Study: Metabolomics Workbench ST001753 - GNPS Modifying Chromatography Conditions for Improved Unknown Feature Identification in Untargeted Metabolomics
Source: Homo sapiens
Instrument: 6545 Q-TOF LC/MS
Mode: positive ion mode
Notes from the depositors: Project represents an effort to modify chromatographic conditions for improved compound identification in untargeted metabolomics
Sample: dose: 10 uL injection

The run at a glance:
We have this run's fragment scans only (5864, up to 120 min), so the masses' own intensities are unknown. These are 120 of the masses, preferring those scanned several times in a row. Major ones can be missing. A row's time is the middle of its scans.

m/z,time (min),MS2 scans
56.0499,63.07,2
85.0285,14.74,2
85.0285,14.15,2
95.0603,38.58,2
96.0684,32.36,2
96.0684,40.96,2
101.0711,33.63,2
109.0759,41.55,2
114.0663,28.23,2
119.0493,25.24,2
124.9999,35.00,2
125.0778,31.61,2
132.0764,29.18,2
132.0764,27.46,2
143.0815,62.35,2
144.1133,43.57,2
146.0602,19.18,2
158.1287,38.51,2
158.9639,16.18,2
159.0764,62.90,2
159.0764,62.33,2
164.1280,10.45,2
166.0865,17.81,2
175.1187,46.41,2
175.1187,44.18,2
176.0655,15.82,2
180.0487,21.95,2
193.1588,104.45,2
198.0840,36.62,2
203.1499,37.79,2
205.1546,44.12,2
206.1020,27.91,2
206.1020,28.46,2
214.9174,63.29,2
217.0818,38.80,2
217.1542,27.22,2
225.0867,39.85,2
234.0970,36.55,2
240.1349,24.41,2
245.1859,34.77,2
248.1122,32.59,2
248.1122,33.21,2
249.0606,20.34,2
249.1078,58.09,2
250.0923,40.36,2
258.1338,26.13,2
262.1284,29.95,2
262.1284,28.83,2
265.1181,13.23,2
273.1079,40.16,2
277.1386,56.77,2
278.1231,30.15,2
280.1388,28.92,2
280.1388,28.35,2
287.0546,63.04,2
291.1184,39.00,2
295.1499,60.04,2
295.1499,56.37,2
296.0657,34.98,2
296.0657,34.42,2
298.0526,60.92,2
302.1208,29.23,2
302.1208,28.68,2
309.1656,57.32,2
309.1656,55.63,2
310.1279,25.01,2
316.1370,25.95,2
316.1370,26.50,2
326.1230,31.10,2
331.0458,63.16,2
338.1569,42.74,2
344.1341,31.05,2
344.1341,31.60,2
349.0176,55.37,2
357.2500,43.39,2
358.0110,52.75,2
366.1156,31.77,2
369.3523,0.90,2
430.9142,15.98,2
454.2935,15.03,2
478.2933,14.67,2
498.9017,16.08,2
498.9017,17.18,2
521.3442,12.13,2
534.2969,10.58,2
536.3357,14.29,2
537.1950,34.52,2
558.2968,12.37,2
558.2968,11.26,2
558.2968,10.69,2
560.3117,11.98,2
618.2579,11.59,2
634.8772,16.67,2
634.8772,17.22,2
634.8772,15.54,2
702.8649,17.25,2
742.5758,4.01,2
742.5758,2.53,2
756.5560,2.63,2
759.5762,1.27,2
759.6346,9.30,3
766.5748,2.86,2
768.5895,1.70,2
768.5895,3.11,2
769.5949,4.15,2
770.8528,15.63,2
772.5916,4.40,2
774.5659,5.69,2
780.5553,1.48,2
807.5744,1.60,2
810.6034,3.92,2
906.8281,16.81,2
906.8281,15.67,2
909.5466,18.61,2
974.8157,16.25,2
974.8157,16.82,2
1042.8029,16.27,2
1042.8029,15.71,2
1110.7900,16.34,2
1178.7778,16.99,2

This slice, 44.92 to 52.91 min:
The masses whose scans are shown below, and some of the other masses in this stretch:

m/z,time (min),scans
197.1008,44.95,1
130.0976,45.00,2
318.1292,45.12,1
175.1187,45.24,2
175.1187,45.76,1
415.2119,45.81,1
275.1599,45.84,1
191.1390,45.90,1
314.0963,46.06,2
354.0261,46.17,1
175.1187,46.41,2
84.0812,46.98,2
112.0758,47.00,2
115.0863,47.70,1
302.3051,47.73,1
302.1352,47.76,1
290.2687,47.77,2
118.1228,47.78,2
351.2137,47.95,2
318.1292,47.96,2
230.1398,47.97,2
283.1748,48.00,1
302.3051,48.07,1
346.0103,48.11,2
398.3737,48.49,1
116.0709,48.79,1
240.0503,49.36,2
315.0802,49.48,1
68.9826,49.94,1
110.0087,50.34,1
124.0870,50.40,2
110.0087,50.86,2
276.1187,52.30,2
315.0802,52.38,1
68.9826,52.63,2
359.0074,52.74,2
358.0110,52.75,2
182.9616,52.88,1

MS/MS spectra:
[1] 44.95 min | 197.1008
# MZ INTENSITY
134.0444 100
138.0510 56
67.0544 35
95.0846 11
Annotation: [M+Na]+ of C6H14N4O2; best candidate, uncertain: Arginine, NC(N)=NCCCC(N)C(=O)O. Class: Carboxylic acids and derivatives. Another ion of the same compound would help confirm this.

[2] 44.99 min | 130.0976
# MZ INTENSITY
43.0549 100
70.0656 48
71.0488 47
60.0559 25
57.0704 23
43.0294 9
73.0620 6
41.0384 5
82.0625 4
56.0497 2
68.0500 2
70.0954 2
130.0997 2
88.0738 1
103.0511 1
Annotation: C5H12N3O+; most likely C5H11N3O as [M+H]+. No structure assigned.
Structure candidates, most likely first:
4-guanidinobutanal, N=C(N)NCCCC=O as [M+H]+, p=0.34
1-(diaminomethylidene)pyrrolidin-1-ium-2-ol, NC(N)=[N+]1CCCC1O as [M+H]+, p=0.11
not listed, p=0.55
Assigned peaks:
41.0384 C3H5+ (C2H7N3O lost)
43.0549 C3H7+ (C2H5N3O lost)
57.0704 C4H9+ (CH3N3O lost)
70.0656 C4H8N+ (CH4N2O lost)
71.0488 C4H7O+ (CH5N3 lost)

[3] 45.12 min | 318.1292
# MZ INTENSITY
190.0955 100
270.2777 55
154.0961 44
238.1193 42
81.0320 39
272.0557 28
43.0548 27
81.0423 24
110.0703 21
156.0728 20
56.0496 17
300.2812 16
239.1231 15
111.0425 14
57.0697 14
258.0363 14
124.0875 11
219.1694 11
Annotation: Tentative composition C12H20N3O7+. The call may need more than this one scan.
Structure candidates for C12H19N3O7 [M+H]+, most likely first:
N-(1-Deoxy-1-fructosyl)histidine, O=C(O)C(Cc1c[nH]cn1)NCC1(O)OC(CO)C(O)C1O, p=0.10
<small>D</small>-Fructose-<small>L</small>-histidine, O=C(O)C(Cc1cnc[nH]1)NCC(=O)C(O)C(O)C(O)CO, p=0.09
not listed, p=0.81
Assigned peaks:
43.0548 C3H7+
56.0496 C3H6N+
57.0697 C4H9+
81.0320 C3H3N3+•
110.0703 C5H8N3+
111.0425 C4H5N3O+•
124.0875 C6H10N3+
238.1193 C11H16N3O3+ (CH4O4 lost)

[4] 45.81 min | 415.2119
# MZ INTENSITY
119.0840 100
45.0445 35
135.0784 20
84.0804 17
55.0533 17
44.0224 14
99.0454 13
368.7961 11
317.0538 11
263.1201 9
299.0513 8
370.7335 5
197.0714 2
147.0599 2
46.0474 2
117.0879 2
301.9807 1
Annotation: Small ions: 84.0804 C5H10N+, 55.0533 C4H7+. Possible markers: 84.0804 (lysine or pipecolate immonium).

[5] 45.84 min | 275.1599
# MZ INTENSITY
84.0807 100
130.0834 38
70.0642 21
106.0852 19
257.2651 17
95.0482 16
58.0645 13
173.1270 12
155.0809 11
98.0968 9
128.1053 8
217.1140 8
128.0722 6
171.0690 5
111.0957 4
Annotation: C12H23N2O5+; most likely C12H22N2O5 as [M+H]+. No structure assigned. A better scan would help confirm this.
Assigned peaks:
58.0645 C3H8N+
70.0642 C4H8N+
84.0807 C5H10N+
95.0482 C6H7O+
98.0968 C6H12N+
155.0809 C7H11N2O2+

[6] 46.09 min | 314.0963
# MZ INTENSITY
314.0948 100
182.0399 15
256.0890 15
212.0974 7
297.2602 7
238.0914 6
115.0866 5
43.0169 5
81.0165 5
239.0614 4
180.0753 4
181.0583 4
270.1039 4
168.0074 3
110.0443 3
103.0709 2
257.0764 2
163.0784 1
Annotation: Tentative composition C10H17N3NaO7+.
Assigned peaks:
43.0169 C2H3O+
110.0443 C2H8NO4+
115.0866 C5H11N2O+
181.0583 C6H10N2NaO3+
182.0399 C3H8N3O6+
238.0914 C8H16NO7+ (C2HN2Na lost)
256.0890 C8H15N3NaO5+ (C2H2O2 lost)
257.0764 C10H13N2O6+
314.0948 C10H17N3NaO7+ (precursor)

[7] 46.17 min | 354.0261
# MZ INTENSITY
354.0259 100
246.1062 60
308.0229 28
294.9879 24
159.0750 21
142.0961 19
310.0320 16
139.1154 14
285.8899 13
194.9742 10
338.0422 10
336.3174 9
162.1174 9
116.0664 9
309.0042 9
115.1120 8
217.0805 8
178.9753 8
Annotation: Precursor loses CH3NO to 309.0042. Small ions: 115.1120 C7H15O+.

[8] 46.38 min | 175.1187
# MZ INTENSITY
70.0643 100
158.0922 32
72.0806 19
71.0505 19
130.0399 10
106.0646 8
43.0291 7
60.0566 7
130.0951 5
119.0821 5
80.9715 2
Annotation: [M+H]+ of C6H14N4O2; best candidate, uncertain: Arginine, NC(N)=NCCCC(N)C(=O)O. Class: Carboxylic acids and derivatives.
Structure candidates for C6H14N4O2 [M+H]+, most likely first:
Arginine, NC(N)=NCCCC(N)C(=O)O, p=0.66
not listed, p=0.34
Assigned peaks:
70.0643 C4H8N+
72.0806 C4H10N+
119.0821 C4H11N2O2+ (C2H4N2 lost)
158.0922 C6H12N3O2+ (NH3 lost)

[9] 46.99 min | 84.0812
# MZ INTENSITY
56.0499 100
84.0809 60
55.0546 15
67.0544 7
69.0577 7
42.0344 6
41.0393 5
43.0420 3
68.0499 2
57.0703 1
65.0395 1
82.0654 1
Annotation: C5H10N+; most likely C5H9N as [M+H]+. No structure assigned.
Assigned peaks:
41.0393 C3H5+ (C2H5N lost)
42.0344 C2H4N+ (C3H6 lost)
55.0546 C4H7+ (CH3N lost)
56.0499 C3H6N+ (C2H4 lost)
67.0544 C5H7+ (NH3 lost)
84.0809 C5H10N+ (precursor)

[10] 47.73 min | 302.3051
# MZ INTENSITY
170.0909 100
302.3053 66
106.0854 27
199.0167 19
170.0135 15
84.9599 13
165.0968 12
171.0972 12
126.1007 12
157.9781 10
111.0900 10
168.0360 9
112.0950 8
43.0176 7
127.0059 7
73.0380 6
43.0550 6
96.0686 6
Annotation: Tentative composition C18H40NO2+. Some main peaks are unassigned, so the spectrum may be mixed.

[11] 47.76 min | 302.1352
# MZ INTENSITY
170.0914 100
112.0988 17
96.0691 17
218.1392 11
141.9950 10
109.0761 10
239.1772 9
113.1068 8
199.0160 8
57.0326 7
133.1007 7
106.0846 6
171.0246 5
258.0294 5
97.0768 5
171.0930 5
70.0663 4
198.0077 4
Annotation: Tentative composition C12H20N3O6+. A better scan would help confirm this.
Structure candidates, most likely first:
C[n+]1cc(CC(N)C(=O)O)n(C2OC(CO)C(O)C2O)c1 as [M]+, p=0.09
Cn1cncc1CC(NC1OC(CO)C(O)C1O)C(=O)O as [M+H]+ (in silico), p=0.07
not listed, p=0.84
Assigned peaks:
57.0326 C3H5O+
97.0768 C5H9N2+
109.0761 C6H9N2+
113.1068 C6H13N2+
133.1007 C10H13+
170.0914 C7H12N3O2+
218.1392 C10H20NO4+ (C2N2O2 lost)

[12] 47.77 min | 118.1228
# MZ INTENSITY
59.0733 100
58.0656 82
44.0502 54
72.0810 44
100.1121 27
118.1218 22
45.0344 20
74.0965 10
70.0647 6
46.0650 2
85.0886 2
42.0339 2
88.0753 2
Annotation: Likely N,N-Diethylethanolamine, CCN(CC)CCO (C6H15NO, [M+H]+). Class: Organonitrogen compounds.
Structure candidates for C6H15NO [M+H]+, most likely first:
N,N-Diethylethanolamine, CCN(CC)CCO, p=0.80
not listed, p=0.20
Assigned peaks:
44.0502 C2H6N+ (C4H10O lost)
45.0344 C2H5O+ (C4H11N lost)
58.0656 C3H8N+ (C3H8O lost)
70.0647 C4H8N+
72.0810 C4H10N+ (C2H6O lost)
74.0965 C4H12N+ (C2H4O lost)
100.1121 C6H14N+ (H2O lost)
118.1218 C6H16NO+ (precursor)

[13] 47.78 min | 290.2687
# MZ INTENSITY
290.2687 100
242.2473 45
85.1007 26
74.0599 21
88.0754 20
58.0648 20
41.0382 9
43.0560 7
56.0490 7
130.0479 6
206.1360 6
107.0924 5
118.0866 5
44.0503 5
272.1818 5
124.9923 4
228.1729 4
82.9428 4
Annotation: Tentative composition C16H36NO3+.
Structure candidates for C16H32O3 [M+NH4]+, most likely first:
16-hydroxypalmitic acid, O=C(O)CCCCCCCCCCCCCCCO, p=0.07
hydroxyhexadecanoate, CCCCCCCCCCCCCCC(O)C(=O)O, p=0.04
not listed, p=0.89
Assigned peaks:
41.0382 C3H5+
44.0503 C2H6N+
56.0490 C3H6N+
58.0648 C3H8N+
74.0599 C3H8NO+
85.1007 C6H13+
88.0754 C4H10NO+
118.0866 C5H12NO2+
242.2473 C15H32NO+ (CH4O2 lost)
290.2687 C16H36NO3+ (precursor)

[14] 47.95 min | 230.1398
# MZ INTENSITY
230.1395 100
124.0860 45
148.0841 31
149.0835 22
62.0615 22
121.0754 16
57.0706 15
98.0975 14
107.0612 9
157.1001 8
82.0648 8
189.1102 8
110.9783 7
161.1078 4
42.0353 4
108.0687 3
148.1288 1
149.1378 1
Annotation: The ion is C12H16N5+. A better scan would help confirm this.

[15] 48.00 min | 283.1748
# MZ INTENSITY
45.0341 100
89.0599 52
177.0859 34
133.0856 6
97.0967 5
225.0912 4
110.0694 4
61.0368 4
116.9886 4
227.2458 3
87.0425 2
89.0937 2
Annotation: Likely Hexaethylene glycol, OCCOCCOCCOCCOCCOCCO (C12H26O7, [M+H]+). Class: Organooxygen compounds. A better scan would help confirm this.
Structure candidates for C12H26O7 [M+H]+, most likely first:
Hexaethylene glycol, OCCOCCOCCOCCOCCOCCO, p=0.74
not listed, p=0.26
Assigned peaks:
45.0341 C2H5O+
89.0599 C4H9O2+
133.0856 C6H13O3+

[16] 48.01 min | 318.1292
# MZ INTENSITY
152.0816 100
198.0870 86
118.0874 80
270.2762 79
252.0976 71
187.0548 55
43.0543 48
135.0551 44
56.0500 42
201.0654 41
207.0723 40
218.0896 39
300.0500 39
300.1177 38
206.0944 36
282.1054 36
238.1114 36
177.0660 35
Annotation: Tentative composition C12H20N3O7+. A better scan would help confirm this.
Structure candidates for C12H19N3O7 [M+H]+, most likely first:
<small>D</small>-Fructose-<small>L</small>-histidine, O=C(O)C(Cc1cnc[nH]1)NCC(=O)C(O)C(O)C(O)CO, p=0.10
N#CNC(O)C1C2OC3(O)CC(C(O)C1(N)C3O)C2(O)CO, p=0.03
NC(Cc1cnc[nH]1)C(=O)C(O)C(=O)C(O)C(O)C(O)CO, p=0.03
not listed, p=0.84
Assigned peaks:
43.0543 C3H7+
56.0500 C3H6N+
135.0551 C7H7N2O+
152.0816 C7H10N3O+
177.0660 C9H9N2O2+
198.0870 C8H12N3O3+
201.0654 C11H9N2O2+
252.0976 C11H14N3O4+
300.1177 C12H18N3O6+ (H2O lost)

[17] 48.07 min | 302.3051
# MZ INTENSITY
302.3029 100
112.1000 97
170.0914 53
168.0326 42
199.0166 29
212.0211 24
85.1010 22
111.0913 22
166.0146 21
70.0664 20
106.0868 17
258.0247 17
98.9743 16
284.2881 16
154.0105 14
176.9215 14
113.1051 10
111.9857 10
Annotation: Small ions: 106.0868 C4H12NO2+, 85.1010 C6H13+.

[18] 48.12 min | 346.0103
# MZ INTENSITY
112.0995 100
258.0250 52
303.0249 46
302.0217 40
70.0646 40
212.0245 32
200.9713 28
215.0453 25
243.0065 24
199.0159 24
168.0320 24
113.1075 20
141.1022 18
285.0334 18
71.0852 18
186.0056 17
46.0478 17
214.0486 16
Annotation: Small ions: 141.1022 C7H13N2O+, 113.1075 C6H13N2+, 71.0852 C5H11+, 70.0646 C4H8N+. Possible markers: 70.0646 (proline immonium).

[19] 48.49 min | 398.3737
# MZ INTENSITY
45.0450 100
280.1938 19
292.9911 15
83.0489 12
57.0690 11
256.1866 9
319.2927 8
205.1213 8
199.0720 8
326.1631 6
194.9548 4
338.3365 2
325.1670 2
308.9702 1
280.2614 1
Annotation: Ranked ion formulas (unconfirmed): C23H48N3O2+, score 0.24. Small ions: 57.0690 C4H9+.

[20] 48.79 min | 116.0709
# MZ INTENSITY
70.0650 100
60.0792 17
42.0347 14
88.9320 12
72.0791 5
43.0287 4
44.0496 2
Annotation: [M+H]+ of C5H9NO2; best candidate, uncertain: Proline, O=C(O)C1CCCN1. Class: Carboxylic acids and derivatives.
Structure candidates for C5H9NO2 [M+H]+, most likely first:
Proline, O=C(O)C1CCCN1, p=0.52
not listed, p=0.48
Assigned peaks:
42.0347 C2H4N+ (C3H6O2 lost)
70.0650 C4H8N+ (CH2O2 lost)

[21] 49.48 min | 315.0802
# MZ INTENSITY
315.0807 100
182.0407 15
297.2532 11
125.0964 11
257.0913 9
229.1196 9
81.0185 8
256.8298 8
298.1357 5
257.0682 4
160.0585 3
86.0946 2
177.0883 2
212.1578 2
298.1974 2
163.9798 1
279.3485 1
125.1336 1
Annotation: Tentative composition C10H16N2NaO8+.

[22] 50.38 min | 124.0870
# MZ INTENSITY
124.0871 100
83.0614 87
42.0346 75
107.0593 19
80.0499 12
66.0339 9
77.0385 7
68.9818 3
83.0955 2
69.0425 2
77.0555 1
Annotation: The ion is C6H10N3+. A better scan would help confirm this.
Assigned peaks:
42.0346 C2H4N+ (C4H6N2 lost)
66.0339 C4H4N+ (C2H6N2 lost)
80.0499 C5H6N+ (CH4N2 lost)
107.0593 C6H7N2+ (NH3 lost)
124.0871 C6H10N3+ (precursor)

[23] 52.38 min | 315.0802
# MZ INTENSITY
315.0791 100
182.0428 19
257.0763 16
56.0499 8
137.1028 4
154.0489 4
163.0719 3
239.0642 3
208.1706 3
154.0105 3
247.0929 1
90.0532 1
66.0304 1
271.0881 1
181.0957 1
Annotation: [M+Na]+ of C10H16N2O8: EDTA, O=C(O)CN(CCN(CC(=O)O)CC(=O)O)CC(=O)O. Class: Carboxylic acids and derivatives.
Structure candidates for C10H16N2O8 [M+Na]+, most likely first:
EDTA, O=C(O)CN(CCN(CC(=O)O)CC(=O)O)CC(=O)O, p=0.91
not listed, p=0.09
Assigned peaks:
56.0499 C3H6N+
66.0304 C2H5NNa+
154.0105 C4H5NNaO4+
154.0489 C7H8NO3+
182.0428 C6H9NNaO4+
239.0642 C8H12N2NaO5+ (C2H4O3 lost)
247.0929 C9H15N2O6+ (CHNaO2 lost)
257.0763 C10H13N2O6+
315.0791 C10H16N2NaO8+ (precursor)

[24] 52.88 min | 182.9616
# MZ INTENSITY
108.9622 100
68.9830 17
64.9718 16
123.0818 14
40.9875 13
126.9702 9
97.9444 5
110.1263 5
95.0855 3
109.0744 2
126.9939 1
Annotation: Reads as inorganic or metal-containing ion.

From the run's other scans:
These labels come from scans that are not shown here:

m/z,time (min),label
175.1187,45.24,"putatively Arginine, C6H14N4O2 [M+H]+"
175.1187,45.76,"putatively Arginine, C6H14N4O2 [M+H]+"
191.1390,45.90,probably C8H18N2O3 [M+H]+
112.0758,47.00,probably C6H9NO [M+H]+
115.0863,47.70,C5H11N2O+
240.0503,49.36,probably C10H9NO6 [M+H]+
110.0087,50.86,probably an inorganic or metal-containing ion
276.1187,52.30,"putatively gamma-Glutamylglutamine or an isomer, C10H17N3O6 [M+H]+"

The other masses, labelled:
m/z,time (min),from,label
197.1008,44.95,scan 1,"tentatively Arginine, C6H14N4O2 [M+Na]+"
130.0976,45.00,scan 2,probably C5H11N3O [M+H]+
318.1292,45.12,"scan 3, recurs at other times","tentatively C12H20N3O7+ (perhaps background, or a peak's tail)"
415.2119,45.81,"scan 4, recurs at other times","unlabelled (perhaps background, or a peak's tail)"
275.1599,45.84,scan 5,probably C12H22N2O5 [M+H]+
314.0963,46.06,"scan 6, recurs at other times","tentatively C10H17N3NaO7+ (perhaps background, or a peak's tail)"
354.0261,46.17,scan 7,unlabelled
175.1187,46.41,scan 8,"tentatively Arginine, C6H14N4O2 [M+H]+"
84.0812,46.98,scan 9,probably C5H9N [M+H]+
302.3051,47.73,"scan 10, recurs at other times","tentatively C18H40NO2+ (the spectrum may be mixed) (perhaps background, or a peak's tail)"
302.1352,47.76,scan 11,tentatively C12H20N3O6+
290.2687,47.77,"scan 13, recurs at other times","tentatively C16H36NO3+ (perhaps background, or a peak's tail)"
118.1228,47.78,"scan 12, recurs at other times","likely N,N-Diethylethanolamine, C6H15NO [M+H]+, usually a lab contaminant (perhaps background, or a peak's tail)"
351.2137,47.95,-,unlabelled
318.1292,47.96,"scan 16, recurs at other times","tentatively C12H20N3O7+ (perhaps background, or a peak's tail)"
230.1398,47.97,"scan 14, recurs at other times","probably C12H16N5+ (perhaps background, or a peak's tail)"
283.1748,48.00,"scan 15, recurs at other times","likely Hexaethylene glycol, C12H26O7 [M+H]+, usually a lab contaminant (perhaps background, or a peak's tail)"
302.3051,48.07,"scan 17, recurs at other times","unlabelled (perhaps background, or a peak's tail)"
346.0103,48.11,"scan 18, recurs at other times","unlabelled (perhaps background, or a peak's tail)"
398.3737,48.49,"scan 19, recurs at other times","unlabelled (perhaps background, or a peak's tail)"
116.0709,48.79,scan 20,"tentatively Proline, C5H9NO2 [M+H]+"
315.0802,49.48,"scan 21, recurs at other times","tentatively C10H16N2NaO8+ (perhaps background, or a peak's tail)"
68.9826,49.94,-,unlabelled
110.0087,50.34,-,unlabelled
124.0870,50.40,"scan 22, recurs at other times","probably C6H10N3+ (perhaps background, or a peak's tail)"
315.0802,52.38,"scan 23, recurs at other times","EDTA, C10H16N2O8 [M+Na]+, usually a lab contaminant (perhaps background, or a peak's tail)"
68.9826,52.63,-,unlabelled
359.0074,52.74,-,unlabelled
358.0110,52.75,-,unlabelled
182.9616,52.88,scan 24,probably an inorganic or metal-containing ion